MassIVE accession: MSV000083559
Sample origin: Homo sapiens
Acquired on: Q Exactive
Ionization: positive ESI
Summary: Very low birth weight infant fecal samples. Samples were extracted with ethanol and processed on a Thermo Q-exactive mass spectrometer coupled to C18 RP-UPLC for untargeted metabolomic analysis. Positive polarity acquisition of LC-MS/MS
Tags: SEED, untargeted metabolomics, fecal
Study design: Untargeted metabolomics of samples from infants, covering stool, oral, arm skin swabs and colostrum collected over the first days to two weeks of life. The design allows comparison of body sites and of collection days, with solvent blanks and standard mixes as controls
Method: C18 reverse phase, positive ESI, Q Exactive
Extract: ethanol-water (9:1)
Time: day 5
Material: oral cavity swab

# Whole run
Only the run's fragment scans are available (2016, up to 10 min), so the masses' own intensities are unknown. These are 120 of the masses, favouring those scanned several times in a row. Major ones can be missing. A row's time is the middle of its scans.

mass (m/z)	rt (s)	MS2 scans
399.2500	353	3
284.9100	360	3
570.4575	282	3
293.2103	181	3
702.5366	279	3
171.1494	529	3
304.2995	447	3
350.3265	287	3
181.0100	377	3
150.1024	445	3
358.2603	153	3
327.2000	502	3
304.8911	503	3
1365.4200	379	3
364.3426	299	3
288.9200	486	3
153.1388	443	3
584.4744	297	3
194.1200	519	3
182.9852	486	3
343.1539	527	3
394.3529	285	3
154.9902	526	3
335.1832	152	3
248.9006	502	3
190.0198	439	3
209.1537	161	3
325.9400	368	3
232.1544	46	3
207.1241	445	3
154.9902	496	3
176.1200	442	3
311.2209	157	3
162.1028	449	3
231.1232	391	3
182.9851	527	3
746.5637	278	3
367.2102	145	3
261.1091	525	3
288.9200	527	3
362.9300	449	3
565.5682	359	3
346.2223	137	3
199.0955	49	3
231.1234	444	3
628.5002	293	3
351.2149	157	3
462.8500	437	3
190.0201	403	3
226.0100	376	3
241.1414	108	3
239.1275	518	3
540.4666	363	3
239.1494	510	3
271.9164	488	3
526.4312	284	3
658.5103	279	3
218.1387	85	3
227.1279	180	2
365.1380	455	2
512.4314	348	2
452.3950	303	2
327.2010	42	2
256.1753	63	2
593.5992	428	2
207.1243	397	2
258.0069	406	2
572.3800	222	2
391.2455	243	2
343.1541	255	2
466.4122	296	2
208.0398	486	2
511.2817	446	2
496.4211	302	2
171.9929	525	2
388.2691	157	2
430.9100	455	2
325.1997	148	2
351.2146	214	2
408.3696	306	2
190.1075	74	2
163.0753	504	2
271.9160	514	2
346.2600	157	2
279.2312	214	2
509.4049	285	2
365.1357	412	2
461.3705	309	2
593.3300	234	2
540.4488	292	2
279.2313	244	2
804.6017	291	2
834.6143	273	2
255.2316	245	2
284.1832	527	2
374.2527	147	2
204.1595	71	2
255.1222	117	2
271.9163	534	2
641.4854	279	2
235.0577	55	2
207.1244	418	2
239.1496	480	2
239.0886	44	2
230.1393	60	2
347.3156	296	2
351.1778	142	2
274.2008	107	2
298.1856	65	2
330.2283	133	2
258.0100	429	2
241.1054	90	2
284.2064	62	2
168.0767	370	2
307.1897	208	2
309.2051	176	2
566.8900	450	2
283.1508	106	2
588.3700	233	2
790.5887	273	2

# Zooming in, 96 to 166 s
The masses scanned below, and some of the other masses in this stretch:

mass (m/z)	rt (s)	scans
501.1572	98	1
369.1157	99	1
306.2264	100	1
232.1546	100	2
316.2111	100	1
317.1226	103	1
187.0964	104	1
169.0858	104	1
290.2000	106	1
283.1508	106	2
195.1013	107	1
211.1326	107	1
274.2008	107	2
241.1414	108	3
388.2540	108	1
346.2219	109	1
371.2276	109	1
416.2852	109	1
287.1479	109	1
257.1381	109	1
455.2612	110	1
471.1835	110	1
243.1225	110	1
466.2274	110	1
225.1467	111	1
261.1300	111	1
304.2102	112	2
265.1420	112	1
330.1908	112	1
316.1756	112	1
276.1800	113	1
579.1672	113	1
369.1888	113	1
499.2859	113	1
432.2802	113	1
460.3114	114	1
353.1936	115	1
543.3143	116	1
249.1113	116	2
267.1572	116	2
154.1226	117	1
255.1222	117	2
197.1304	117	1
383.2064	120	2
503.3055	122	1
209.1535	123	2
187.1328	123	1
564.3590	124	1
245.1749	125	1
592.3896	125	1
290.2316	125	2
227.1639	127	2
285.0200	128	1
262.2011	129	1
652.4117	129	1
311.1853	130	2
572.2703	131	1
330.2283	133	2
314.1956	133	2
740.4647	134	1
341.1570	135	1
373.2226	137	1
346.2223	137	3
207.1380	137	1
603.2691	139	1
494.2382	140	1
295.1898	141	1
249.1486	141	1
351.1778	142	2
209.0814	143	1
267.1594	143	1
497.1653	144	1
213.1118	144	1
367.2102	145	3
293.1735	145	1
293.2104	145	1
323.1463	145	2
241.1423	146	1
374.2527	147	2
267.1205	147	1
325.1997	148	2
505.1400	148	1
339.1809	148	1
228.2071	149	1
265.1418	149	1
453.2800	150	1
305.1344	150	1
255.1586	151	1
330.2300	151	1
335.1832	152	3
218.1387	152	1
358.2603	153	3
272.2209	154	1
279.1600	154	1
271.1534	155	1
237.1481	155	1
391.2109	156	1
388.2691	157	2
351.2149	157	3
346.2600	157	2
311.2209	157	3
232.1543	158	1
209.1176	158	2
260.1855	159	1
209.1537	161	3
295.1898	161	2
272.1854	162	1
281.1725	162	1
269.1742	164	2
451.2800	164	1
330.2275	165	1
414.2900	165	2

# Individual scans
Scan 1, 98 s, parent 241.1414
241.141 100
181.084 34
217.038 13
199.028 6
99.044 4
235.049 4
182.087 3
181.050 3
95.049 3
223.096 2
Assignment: Best ion formula, uncertain: C11H22NaO4+. This ion alone may not settle the call. (p = 0.70).
Peak assignments:
  95.049 C6H7O+
  99.044 C5H7O2+
  181.084 C8H14NaO3+
  241.141 precursor

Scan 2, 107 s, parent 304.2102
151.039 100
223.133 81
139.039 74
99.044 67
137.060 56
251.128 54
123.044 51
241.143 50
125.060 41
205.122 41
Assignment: Best ion formula, uncertain: C15H30NO5+. This ion alone may not settle the call. (p = 0.59).
Peak assignments:
  99.044 C5H7O2+
  123.044 C7H7O2+
  125.060 C7H9O2+
  137.060 C8H9O2+
  139.039 C7H7O3+
  151.039 C8H7O3+
  205.122 C13H17O2+
  223.133 C13H19O3+
  241.143 C13H21O4+

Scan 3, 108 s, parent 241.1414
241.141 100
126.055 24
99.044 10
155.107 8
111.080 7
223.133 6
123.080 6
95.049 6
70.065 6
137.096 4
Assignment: By mass alone: 70.065 C4H8N+. Often a marker: 70.065 (proline immonium); isomers are possible.

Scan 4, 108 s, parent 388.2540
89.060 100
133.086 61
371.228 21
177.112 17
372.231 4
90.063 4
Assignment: Best structure, with high confidence: Octaethylene glycol, OCCOCCOCCOCCOCCOCCOCCOCCO (C16H34O9, [M+NH4]+). (p = 0.90).
Peak assignments:
  89.060 C4H9O2+ (piece *CCOCCO)
  133.086 C6H13O3+ (piece *CCOCCOCCO)
  177.112 C8H17O4+ (piece *CCOCCOCCOCCO)
  371.228 C16H35O9+
Possible structures for C16H34O9 [M+NH4]+ (probability):
  Octaethylene glycol, OCCOCCOCCOCCOCCOCCOCCOCCO (90%)
  not listed (10%)

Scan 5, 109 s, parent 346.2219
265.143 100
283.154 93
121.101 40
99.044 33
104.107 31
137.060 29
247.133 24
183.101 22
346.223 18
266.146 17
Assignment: Best ion formula, uncertain: C17H32NO6+. (p = 0.59).
Peak assignments:
  99.044 C5H7O2+
  121.101 C9H13+
  137.060 C8H9O2+
  183.101 C10H15O3+
  247.133 C15H19O3+
  265.143 C15H21O4+
  283.154 C15H23O5+
  346.223 precursor

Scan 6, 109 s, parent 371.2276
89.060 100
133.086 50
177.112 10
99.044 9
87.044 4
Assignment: Elutes with scan 4, and together they fit one molecule, C16H34O9, as [M+NH4]+ there and [M+H]+ here. Best structure, with high confidence: Octaethylene glycol, OCCOCCOCCOCCOCCOCCOCCOCCO (C16H34O9, [M+H]+). (p = 0.92). Likely class: Organooxygen compounds.
Peak assignments:
  87.044 C4H7O2+
  89.060 C4H9O2+ (piece *CCOCCO)
  99.044 C5H7O2+
  133.086 C6H13O3+ (piece *CCOCCOCCO)
  177.112 C8H17O4+ (piece *CCOCCOCCOCCO)
Possible structures for C16H34O9 [M+H]+ (probability):
  Octaethylene glycol, OCCOCCOCCOCCOCCOCCOCCOCCO (92%)
  not listed (8%)

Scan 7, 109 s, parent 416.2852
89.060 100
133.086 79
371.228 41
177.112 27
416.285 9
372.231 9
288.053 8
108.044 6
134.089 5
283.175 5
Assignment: C18H42NO9+; most likely C18H38O9 as [M+NH4]+. No structure assigned. (p = 0.84). Likely class: Organooxygen compounds.
Peak assignments:
  89.060 C4H9O2+
  133.086 C6H13O3+
  177.112 C8H17O4+
  283.175 C12H27O7+
  371.228 C16H35O9+
  416.285 precursor
Possible structures for C18H38O9 [M+NH4]+ (probability):
  3,6,9,12,15,18,21,24-octaoxahexacosan-1-ol, CCOCCOCCOCCOCCOCCOCCOCCOCCO (41%)
  not listed (59%)

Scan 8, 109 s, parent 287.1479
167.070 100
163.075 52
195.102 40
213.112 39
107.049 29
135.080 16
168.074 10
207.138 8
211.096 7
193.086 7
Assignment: C14H23O6+; most likely C14H22O6 as [M+H]+. No structure assigned. (p = 0.87).
Peak assignments:
  107.049 C7H7O+
  135.080 C9H11O+
  167.070 C9H11O3+
  193.086 C11H13O3+
  195.102 C11H15O3+
  207.138 C13H19O2+
  211.096 C11H15O4+
  213.112 C11H17O4+
Possible structures for C14H22O6 [M+H]+ (probability):
  COc1cc(CCCO)cc(OC)c1OC(CO)CO (14%)
  not listed (86%)

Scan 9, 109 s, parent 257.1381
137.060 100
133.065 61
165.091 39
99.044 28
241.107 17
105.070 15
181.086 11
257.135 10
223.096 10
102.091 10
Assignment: C13H21O5+; most likely C13H20O5 as [M+H]+. No structure assigned. (p = 0.96).
Peak assignments:
  99.044 C5H7O2+
  105.070 C8H9+
  133.065 C9H9O+
  137.060 C8H9O2+
  165.091 C10H13O2+
  181.086 C10H13O3+
  223.096 C12H15O4+
  241.107 C12H17O5+
Possible structures for C13H20O5 [M+H]+ (probability):
  2-[4-(3-Hydroxypropyl)-2-methoxyphenoxy]-1,3-propanediol, COc1cc(CCCO)ccc1OC(CO)CO (18%)
  not listed (82%)

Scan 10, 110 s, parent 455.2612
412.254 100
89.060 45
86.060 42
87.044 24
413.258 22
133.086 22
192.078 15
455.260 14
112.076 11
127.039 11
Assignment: Losses from the precursor: HNCO to 412.254. By mass alone: 89.060 C4H9O2+, 87.044 C4H7O2+, 86.060 C4H8NO+. Often a marker: 89.060 (polyethylene glycol unit); isomers are possible.

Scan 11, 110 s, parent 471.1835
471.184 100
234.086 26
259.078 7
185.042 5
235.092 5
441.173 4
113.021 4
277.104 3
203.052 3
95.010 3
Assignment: C20H32NaO11+; most likely C20H32O11 as [M+Na]+. No structure assigned. (p = 1.00). Likely class: Benzene and substituted derivatives.
Peak assignments:
  95.010 C3H4NaO2+
  113.021 C3H6NaO3+
  185.042 C6H10NaO5+
  203.052 C6H12NaO6+
  234.086 C11H15NaO4+•
  259.078 C9H16NaO7+
  277.104 C13H18NaO5+
  441.173 C19H30NaO10+
  471.184 precursor
Possible structures for C20H32O11 [M+Na]+ (probability):
  COc1cc(CCCO)cc(OC)c1OC(CO)COC1OC(CO)C(O)C(O)C1O (in silico) (19%)
  COc1cc(OC(CO)COC2OC(CO)C(O)C(O)C2O)c(OC)cc1CCCO (13%)
  not listed (68%)

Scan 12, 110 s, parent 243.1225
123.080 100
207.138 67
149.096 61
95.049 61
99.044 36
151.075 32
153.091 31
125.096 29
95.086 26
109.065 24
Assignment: C12H19O5+; most likely C12H18O5 as [M+H]+. No structure assigned. (p = 0.87).
Peak assignments:
  95.049 C6H7O+
  95.086 C7H11+
  99.044 C5H7O2+
  109.065 C7H9O+
  123.080 C8H11O+
  125.096 C8H13O+
  149.096 C10H13O+
  151.075 C9H11O2+
  153.091 C9H13O2+

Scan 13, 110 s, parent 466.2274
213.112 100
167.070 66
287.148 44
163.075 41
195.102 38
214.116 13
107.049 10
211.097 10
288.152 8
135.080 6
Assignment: Appears at about the same time as scan 11, and together they fit one molecule, C20H32O11, as [M+Na]+ there and [M+NH4]+ here. So this ion is probably C20H36NO11+.
Peak assignments:
  107.049 C7H7O+
  135.080 C9H11O+
  163.075 C10H11O2+
  167.070 C9H11O3+
  195.102 C11H15O3+
  211.097 C11H15O4+
  213.112 C11H17O4+
  287.148 C14H23O6+
Possible structures for C20H32O11 [M+NH4]+ (probability):
  COc1cc(CCCO)cc(OC)c1OC(CO)COC1OC(CO)C(O)C(O)C1O (in silico) (14%)
  COc1cc(OC(CO)COC2OC(CO)C(O)C(O)C2O)c(OC)cc1CCCO (6%)
  not listed (80%)

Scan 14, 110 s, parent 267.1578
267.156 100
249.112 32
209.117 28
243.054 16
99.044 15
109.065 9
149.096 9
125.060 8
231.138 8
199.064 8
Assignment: Losses from the precursor: 2 H2O to 231.138.

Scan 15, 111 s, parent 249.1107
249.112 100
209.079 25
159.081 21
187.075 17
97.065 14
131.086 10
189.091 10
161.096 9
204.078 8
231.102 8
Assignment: Composition C14H17O4+; not identified further. (p = 0.91).
Peak assignments:
  97.065 C6H9O+
  131.086 C10H11+
  159.081 C11H11O+
  161.096 C11H13O+
  187.075 C12H11O2+
  189.091 C12H13O2+
  204.078 C12H12O3+•
  231.102 C14H15O3+
  249.112 precursor

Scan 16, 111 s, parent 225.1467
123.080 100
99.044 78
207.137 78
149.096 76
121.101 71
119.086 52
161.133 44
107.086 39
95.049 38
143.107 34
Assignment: C13H21O3+; most likely C13H20O3 as [M+H]+. No structure assigned. (p = 0.89).
Peak assignments:
  95.049 C6H7O+
  99.044 C5H7O2+
  107.086 C8H11+
  119.086 C9H11+
  121.101 C9H13+
  123.080 C8H11O+
  143.107 C8H15O2+
  149.096 C10H13O+
  161.133 C12H17+
  207.137 C13H19O2+

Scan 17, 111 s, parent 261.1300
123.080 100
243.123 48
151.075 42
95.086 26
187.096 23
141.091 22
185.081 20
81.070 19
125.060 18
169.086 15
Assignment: Best ion formula, uncertain: C10H22NaO6+. This ion alone may not settle the call. (p = 0.62).
Peak assignments:
  81.070 C6H9+
  95.086 C7H11+
  123.080 C8H11O+
  125.060 C7H9O2+
  141.091 C8H13O2+
  151.075 C9H11O2+
  169.086 C9H13O3+
  187.096 C9H15O4+

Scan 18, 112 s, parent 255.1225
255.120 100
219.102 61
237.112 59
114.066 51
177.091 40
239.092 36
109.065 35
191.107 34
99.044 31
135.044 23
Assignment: Losses from the precursor: H2O to 237.112, 2 H2O to 219.102, CH2O2 + H2O to 191.107, C6H10O4 to 109.065.

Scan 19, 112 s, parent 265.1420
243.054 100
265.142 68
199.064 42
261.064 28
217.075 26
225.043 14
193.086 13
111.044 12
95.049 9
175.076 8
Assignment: Composition C15H21O4+; not identified further. A better scan would help confirm this. Much of the strong signal is not assigned to this ion.

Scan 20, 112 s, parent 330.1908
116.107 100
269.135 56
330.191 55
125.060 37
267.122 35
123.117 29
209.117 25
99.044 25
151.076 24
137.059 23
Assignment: Composition C16H28NO6+; not identified further. (p = 0.98).
Peak assignments:
  99.044 C5H7O2+
  123.117 C9H15+
  125.060 C7H9O2+
  137.059 C8H9O2+
  151.076 C9H11O2+
  209.117 C12H17O3+
  267.122 C14H19O5+
  330.191 precursor

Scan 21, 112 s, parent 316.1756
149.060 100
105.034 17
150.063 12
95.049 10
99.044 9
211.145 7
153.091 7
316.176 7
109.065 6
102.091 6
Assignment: C15H26NO6+; most likely C15H22O6 as [M+NH4]+. No structure assigned. (p = 0.98).
Peak assignments:
  95.049 C6H7O+
  99.044 C5H7O2+
  105.034 C7H5O+
  109.065 C7H9O+
  149.060 C9H9O2+
  153.091 C9H13O2+
  316.176 precursor
Possible structures for C15H22O6 [M+NH4]+ (probability):
  2-[2-[2-(2-hydroxyethoxy)ethoxy]ethoxy]ethyl benzoate, O=C(OCCOCCOCCOCCO)c1ccccc1 (49%)
  not listed (51%)

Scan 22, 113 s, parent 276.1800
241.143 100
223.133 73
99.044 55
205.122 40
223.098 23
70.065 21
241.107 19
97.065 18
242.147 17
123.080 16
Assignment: Composition C13H26NO5+; not identified further. (p = 1.00).
Peak assignments:
  97.065 C6H9O+
  99.044 C5H7O2+
  123.080 C8H11O+
  205.122 C13H17O2+
  223.133 C13H19O3+
  241.143 C13H21O4+

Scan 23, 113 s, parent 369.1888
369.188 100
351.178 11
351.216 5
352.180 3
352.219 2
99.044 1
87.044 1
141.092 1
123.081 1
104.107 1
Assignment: Best ion formula, uncertain: C19H29O7+. A better scan would help confirm this.

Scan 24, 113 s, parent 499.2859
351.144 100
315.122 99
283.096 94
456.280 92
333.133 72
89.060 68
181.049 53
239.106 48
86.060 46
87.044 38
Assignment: Losses from the precursor: HNCO to 456.280. By mass alone: 89.060 C4H9O2+, 87.044 C4H7O2+, 86.060 C4H8NO+. Often a marker: 89.060 (polyethylene glycol unit); isomers are possible.

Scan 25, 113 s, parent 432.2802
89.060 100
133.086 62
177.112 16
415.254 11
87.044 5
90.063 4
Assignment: [M+NH4]+ of C18H38O10, probably Nonaethylene glycol, OCCOCCOCCOCCOCCOCCOCCOCCOCCO. (p = 0.88). Likely class: Organooxygen compounds.
Peak assignments:
  87.044 C4H7O2+
  89.060 C4H9O2+ (piece *CCOCCO)
  133.086 C6H13O3+ (piece *CCOCCOCCO)
  177.112 C8H17O4+ (piece *CCOCCOCCOCCO)
  415.254 C18H39O10+
Possible structures for C18H38O10 [M+NH4]+ (probability):
  Nonaethylene glycol, OCCOCCOCCOCCOCCOCCOCCOCCOCCO (88%)
  not listed (12%)

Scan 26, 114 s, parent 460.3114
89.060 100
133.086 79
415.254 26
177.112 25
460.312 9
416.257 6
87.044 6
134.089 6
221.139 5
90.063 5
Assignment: Tentatively PEG-10EO, CCOCCOCCOCCOCCOCCOCCOCCOCCOCCO (C20H42O10, [M+NH4]+). (p = 0.55). Likely class: Organooxygen compounds.
Peak assignments:
  87.044 C4H7O2+
  89.060 C4H9O2+
  133.086 C6H13O3+
  177.112 C8H17O4+
  221.139 C10H21O5+
  415.254 C18H39O10+
  460.312 precursor
Possible structures for C20H42O10 [M+NH4]+ (probability):
  PEG-10EO, CCOCCOCCOCCOCCOCCOCCOCCOCCOCCO (55%)
  not listed (45%)

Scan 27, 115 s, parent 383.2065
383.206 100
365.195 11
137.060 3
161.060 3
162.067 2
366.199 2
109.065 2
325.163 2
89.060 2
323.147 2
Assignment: Best ion formula, uncertain: C18H32NaO7+. A better scan would help confirm this. (p = 0.64).
Peak assignments:
  89.060 C4H9O2+
  109.065 C7H9O+
  137.060 C8H9O2+
  161.060 C10H9O2+
  162.067 C10H10O2+•
  323.147 C15H24NaO6+
  365.195 C18H30NaO6+
  383.206 precursor

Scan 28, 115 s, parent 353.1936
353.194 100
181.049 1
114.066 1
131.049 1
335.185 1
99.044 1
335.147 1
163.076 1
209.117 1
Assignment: Best ion formula, uncertain: C17H30NaO6+. A better scan would help confirm this. (p = 0.81).
Peak assignments:
  99.044 C5H7O2+
  131.049 C9H7O+
  163.076 C10H11O2+
  181.049 C9H9O4+
  209.117 C12H17O3+
  335.185 C17H28NaO5+
  353.194 precursor

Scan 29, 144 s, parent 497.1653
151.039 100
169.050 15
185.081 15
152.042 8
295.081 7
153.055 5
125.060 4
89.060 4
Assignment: Tentatively COc1cc(C(=O)OCC2OC(Oc3cc(OC)c(OC)c(OC)c3)C(O)C(O)C2O)ccc1O or a related isomer (C23H28O12, [M+H]+). (p = 0.53). Likely class: Tannins.
Peak assignments:
  89.060 C4H9O2+
  125.060 C7H9O2+
  151.039 C8H7O3+
  153.055 C8H9O3+
  169.050 C8H9O4+
  185.081 C9H13O4+
  295.081 C14H15O7+

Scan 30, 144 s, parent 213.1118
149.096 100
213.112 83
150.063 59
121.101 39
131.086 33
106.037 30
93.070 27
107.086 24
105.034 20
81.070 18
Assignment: C11H17O4+; most likely C11H16O4 as [M+H]+. No structure assigned. (p = 0.82).
Peak assignments:
  81.070 C6H9+
  93.070 C7H9+
  105.034 C7H5O+
  107.086 C8H11+
  121.101 C9H13+
  131.086 C10H11+
  149.096 C10H13O+
  213.112 precursor

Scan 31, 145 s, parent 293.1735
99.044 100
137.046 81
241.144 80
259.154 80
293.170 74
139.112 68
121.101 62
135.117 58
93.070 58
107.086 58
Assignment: By mass alone: 135.117 C10H15+, 121.101 C9H13+, 107.086 C8H11+, 93.070 C7H9+.

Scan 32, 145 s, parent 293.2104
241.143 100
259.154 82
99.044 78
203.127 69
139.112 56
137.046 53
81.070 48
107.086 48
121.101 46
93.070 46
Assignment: Composition C18H29O3+; not identified further. (p = 1.00).
Peak assignments:
  81.070 C6H9+
  93.070 C7H9+
  99.044 C5H7O2+
  107.086 C8H11+
  121.101 C9H13+
  139.112 C9H15O+

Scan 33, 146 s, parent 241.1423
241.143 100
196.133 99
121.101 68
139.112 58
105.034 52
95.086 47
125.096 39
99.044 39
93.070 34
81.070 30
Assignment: Composition C13H21O4+; not identified further. A better scan would help confirm this. (p = 0.97).
Peak assignments:
  81.070 C6H9+
  93.070 C7H9+
  95.086 C7H11+
  99.044 C5H7O2+
  105.034 C7H5O+
  121.101 C9H13+
  125.096 C8H13O+
  139.112 C9H15O+
  241.143 precursor
Possible structures for C13H20O4 [M+H]+ (probability):
  tridecane-2,5,8,11-tetrone, CCC(=O)CCC(=O)CCC(=O)CCC(C)=O (9%)
  tridecane-2,5,8,12-tetrone, CC(=O)CCCC(=O)CCC(=O)CCC(C)=O (5%)
  tridecane-2,5,9,12-tetrone, CC(=O)CCC(=O)CCCC(=O)CCC(C)=O (5%)
  not listed (81%)

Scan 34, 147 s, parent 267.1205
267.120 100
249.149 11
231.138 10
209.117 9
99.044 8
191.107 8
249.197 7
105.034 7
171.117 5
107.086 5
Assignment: C12H20NaO5+; most likely C12H20O5 as [M+Na]+. No structure assigned. (p = 0.85).
Peak assignments:
  99.044 C5H7O2+
  105.034 C7H5O+
  107.086 C8H11+
  191.107 C12H15O2+
  209.117 C12H17O3+
  267.120 precursor

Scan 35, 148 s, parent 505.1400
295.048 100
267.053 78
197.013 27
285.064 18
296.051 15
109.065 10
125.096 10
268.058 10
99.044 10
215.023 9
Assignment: Candidate ion formulas, none certain: C21H29O12S+ 0.14.

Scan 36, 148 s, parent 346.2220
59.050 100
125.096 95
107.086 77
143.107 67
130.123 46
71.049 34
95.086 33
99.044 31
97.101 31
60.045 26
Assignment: Best ion formula, uncertain: C17H32NO6+. (p = 0.81).
Peak assignments:
  59.050 C3H7O+
  71.049 C4H7O+
  95.086 C7H11+
  97.101 C7H13+
  99.044 C5H7O2+
  107.086 C8H11+
  125.096 C8H13O+
  143.107 C8H15O2+

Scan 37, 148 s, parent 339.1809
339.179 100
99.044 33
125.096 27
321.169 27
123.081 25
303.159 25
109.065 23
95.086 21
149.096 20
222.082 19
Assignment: Composition C18H27O6+; not identified further. A better scan would help confirm this. (p = 0.97).
Peak assignments:
  95.086 C7H11+
  99.044 C5H7O2+
  109.065 C7H9O+
  123.081 C8H11O+
  125.096 C8H13O+
  149.096 C10H13O+
  303.159 C18H23O4+
  321.169 C18H25O5+
  339.179 precursor

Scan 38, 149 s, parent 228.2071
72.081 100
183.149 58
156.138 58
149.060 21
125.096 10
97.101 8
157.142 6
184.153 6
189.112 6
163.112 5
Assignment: Best ion formula, uncertain: C12H26N3O+. A better scan would help confirm this. (p = 0.90).
Peak assignments:
  72.081 C4H10N+
  97.101 C7H13+
  125.096 C8H13O+
  156.138 C9H18NO+
  183.149 C10H19N2O+

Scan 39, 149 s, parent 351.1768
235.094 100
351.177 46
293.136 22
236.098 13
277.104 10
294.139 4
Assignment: C17H28NaO6+; most likely C17H28O6 as [M+Na]+. No structure assigned. (p = 0.89).
Peak assignments:
  235.094 C11H16NaO4+
  277.104 C13H18NaO5+
  293.136 C14H22NaO5+
  351.177 precursor

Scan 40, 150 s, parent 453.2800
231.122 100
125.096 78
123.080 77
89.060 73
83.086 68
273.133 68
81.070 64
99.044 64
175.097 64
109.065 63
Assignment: By mass alone: 89.060 C4H9O2+, 83.086 C6H11+, 81.070 C6H9+. Often a marker: 89.060 (polyethylene glycol unit); isomers are possible. Candidate ion formulas, none certain: C20H41N2O9+ 0.17.

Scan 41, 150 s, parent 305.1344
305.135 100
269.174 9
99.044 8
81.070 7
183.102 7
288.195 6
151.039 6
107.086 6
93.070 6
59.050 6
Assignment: C15H22NaO5+; most likely C15H22O5 as [M+Na]+. No structure assigned. (p = 0.91).
Peak assignments:
  59.050 C3H7O+
  81.070 C6H9+
  93.070 C7H9+
  99.044 C5H7O2+
  107.086 C8H11+
  151.039 C8H7O3+
  183.102 C10H15O3+
  305.135 precursor

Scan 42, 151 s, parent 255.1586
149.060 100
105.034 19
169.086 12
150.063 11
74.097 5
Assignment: C14H23O4+; most likely C14H22O4 as [M+H]+. No structure assigned. Much of the strong signal is not assigned to this ion.

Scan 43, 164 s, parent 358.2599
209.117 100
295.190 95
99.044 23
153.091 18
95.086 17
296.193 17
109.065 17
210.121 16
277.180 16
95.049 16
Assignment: C19H36NO5+; most likely C19H32O5 as [M+NH4]+. No structure assigned. A better scan would help confirm this. (p = 0.81).
Peak assignments:
  95.049 C6H7O+
  95.086 C7H11+
  99.044 C5H7O2+
  109.065 C7H9O+
  153.091 C9H13O2+
  277.180 C17H25O3+
  295.190 C17H27O4+

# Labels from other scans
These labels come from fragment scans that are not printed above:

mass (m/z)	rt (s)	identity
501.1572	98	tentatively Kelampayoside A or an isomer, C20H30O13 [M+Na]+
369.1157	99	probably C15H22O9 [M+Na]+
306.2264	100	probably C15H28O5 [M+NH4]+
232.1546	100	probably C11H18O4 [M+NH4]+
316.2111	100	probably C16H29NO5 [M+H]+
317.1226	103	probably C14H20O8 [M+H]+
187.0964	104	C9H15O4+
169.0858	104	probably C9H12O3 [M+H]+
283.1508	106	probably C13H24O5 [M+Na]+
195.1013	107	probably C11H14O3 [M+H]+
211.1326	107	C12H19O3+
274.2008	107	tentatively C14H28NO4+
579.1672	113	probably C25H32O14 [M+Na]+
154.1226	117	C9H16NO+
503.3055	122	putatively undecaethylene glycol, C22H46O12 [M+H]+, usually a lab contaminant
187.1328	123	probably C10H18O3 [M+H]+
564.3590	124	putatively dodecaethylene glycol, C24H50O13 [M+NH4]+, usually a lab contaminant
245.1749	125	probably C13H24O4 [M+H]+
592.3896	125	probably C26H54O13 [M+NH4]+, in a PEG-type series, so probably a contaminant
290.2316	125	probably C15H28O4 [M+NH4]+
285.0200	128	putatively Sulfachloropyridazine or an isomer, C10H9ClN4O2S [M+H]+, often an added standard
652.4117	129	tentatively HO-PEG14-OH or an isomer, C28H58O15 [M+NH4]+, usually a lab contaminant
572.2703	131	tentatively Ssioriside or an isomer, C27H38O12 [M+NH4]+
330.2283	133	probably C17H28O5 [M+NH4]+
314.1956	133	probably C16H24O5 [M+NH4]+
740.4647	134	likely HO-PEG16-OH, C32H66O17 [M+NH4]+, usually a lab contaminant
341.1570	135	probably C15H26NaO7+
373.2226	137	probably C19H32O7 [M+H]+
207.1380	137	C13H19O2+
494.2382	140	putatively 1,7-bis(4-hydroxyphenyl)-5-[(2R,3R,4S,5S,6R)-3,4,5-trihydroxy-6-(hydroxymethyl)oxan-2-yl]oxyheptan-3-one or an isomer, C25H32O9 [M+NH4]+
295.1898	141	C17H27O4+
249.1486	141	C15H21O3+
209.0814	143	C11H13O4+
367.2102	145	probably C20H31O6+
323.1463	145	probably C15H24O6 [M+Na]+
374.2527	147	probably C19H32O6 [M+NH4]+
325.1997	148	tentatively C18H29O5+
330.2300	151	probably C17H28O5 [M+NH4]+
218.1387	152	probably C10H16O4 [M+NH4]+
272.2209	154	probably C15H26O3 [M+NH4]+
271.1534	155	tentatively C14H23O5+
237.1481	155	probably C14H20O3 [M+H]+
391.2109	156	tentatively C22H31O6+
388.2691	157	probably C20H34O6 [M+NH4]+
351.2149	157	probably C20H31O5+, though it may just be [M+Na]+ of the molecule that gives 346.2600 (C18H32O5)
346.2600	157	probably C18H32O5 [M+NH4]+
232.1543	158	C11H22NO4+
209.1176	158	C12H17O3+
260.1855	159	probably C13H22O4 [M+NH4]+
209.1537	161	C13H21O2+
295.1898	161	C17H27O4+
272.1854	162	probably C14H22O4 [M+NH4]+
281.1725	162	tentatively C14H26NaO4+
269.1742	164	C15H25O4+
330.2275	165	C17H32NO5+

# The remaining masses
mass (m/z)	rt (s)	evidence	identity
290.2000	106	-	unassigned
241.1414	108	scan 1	tentatively C11H22NaO4+
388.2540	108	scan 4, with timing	probably [M+NH4]+ of the molecule that gives 371.2276 (Octaethylene glycol), usually a lab contaminant
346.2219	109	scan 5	tentatively C17H32NO6+
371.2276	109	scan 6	Octaethylene glycol, C16H34O9 [M+H]+, usually a lab contaminant
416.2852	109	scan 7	probably C18H38O9 [M+NH4]+, in a PEG-type series, so probably a contaminant
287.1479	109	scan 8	probably C14H22O6 [M+H]+
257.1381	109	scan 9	probably C13H20O5 [M+H]+
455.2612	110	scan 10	unassigned
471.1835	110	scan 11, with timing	probably [M+Na]+ of the molecule that gives 466.2274 (C20H32O11)
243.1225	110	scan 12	probably C12H18O5 [M+H]+
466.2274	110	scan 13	probably C20H32O11 [M+NH4]+
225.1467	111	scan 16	probably C13H20O3 [M+H]+
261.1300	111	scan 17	tentatively C10H22NaO6+
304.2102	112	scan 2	tentatively C15H30NO5+
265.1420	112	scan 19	probably C15H21O4+ (the spectrum may be mixed)
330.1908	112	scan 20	C16H28NO6+
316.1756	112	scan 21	probably C15H22O6 [M+NH4]+
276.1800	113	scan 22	C13H26NO5+
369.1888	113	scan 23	tentatively C19H29O7+
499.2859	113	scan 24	unassigned
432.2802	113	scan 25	likely Nonaethylene glycol, C18H38O10 [M+NH4]+, usually a lab contaminant
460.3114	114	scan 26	tentatively PEG-10EO, C20H42O10 [M+NH4]+, usually a lab contaminant
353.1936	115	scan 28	tentatively C17H30NaO6+
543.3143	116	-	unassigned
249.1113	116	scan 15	C14H17O4+
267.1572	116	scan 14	unassigned
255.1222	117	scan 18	unassigned
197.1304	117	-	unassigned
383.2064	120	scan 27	tentatively C18H32NaO7+
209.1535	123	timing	probably [M+H-2H2O]+ of the molecule that gives 245.1749 (C13H24O4)
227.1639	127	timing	probably [M+H-H2O]+ of the molecule that gives 245.1749 (C13H24O4)
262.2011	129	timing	probably [M+NH4]+ of the molecule that gives 245.1749 (C13H24O4)
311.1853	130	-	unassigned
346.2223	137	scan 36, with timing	probably [M+NH4]+ of the molecule that gives 351.1778 (C17H28O6)
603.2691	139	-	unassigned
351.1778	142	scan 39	probably C17H28O6 [M+Na]+
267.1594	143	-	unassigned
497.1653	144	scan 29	tentatively COc1cc(C(=O)OCC2OC(Oc3cc(OC)c(OC)c(OC)c3)C(O)C(O)C2O)ccc1O or an isomer, C23H28O12 [M+H]+
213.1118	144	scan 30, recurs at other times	probably C11H16O4 [M+H]+ (perhaps background, or a peak's tail)
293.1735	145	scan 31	unassigned
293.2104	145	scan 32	C18H29O3+
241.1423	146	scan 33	probably C13H21O4+
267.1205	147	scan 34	probably C12H20O5 [M+Na]+
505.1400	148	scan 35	unassigned
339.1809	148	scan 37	probably C18H27O6+
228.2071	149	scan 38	tentatively C12H26N3O+
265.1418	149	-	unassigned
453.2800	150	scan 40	unassigned
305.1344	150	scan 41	probably C15H22O5 [M+Na]+
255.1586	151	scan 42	probably C14H22O4 [M+H]+ (the spectrum may be mixed)
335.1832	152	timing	probably [M+Na]+ of the molecule that gives 330.2300 (C17H28O5)
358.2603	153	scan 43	probably C19H32O5 [M+NH4]+
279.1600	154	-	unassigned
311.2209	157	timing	probably [M+H-H2O]+ of the molecule that gives 346.2600 (C18H32O5)
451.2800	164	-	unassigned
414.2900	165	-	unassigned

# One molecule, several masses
- At 109 s, 2 masses probably come from one molecule, Octaethylene glycol (C16H34O9), usually a lab contaminant: 371.2276 [M+H]+ and 388.2540 [M+NH4]+.
- At 110 s, 2 masses probably come from one molecule, C20H32O11: 466.2274 [M+NH4]+ and 471.1835 [M+Na]+.
- At 125 s, 4 masses probably come from one molecule, C13H24O4: 245.1749 [M+H]+, 262.2011 [M+NH4]+, 227.1639 [M+H-H2O]+ and 209.1535 [M+H-2H2O]+.
- At 142 s, 2 masses probably come from one molecule, C17H28O6: 351.1778 [M+Na]+ and 346.2223 [M+NH4]+.
- At 151 s, 2 masses probably come from one molecule, C17H28O5: 330.2300 [M+NH4]+ and 335.1832 [M+Na]+.
- At 157 s, 2 masses probably come from one molecule, C18H32O5: 346.2600 [M+NH4]+ and 311.2209 [M+H-H2O]+.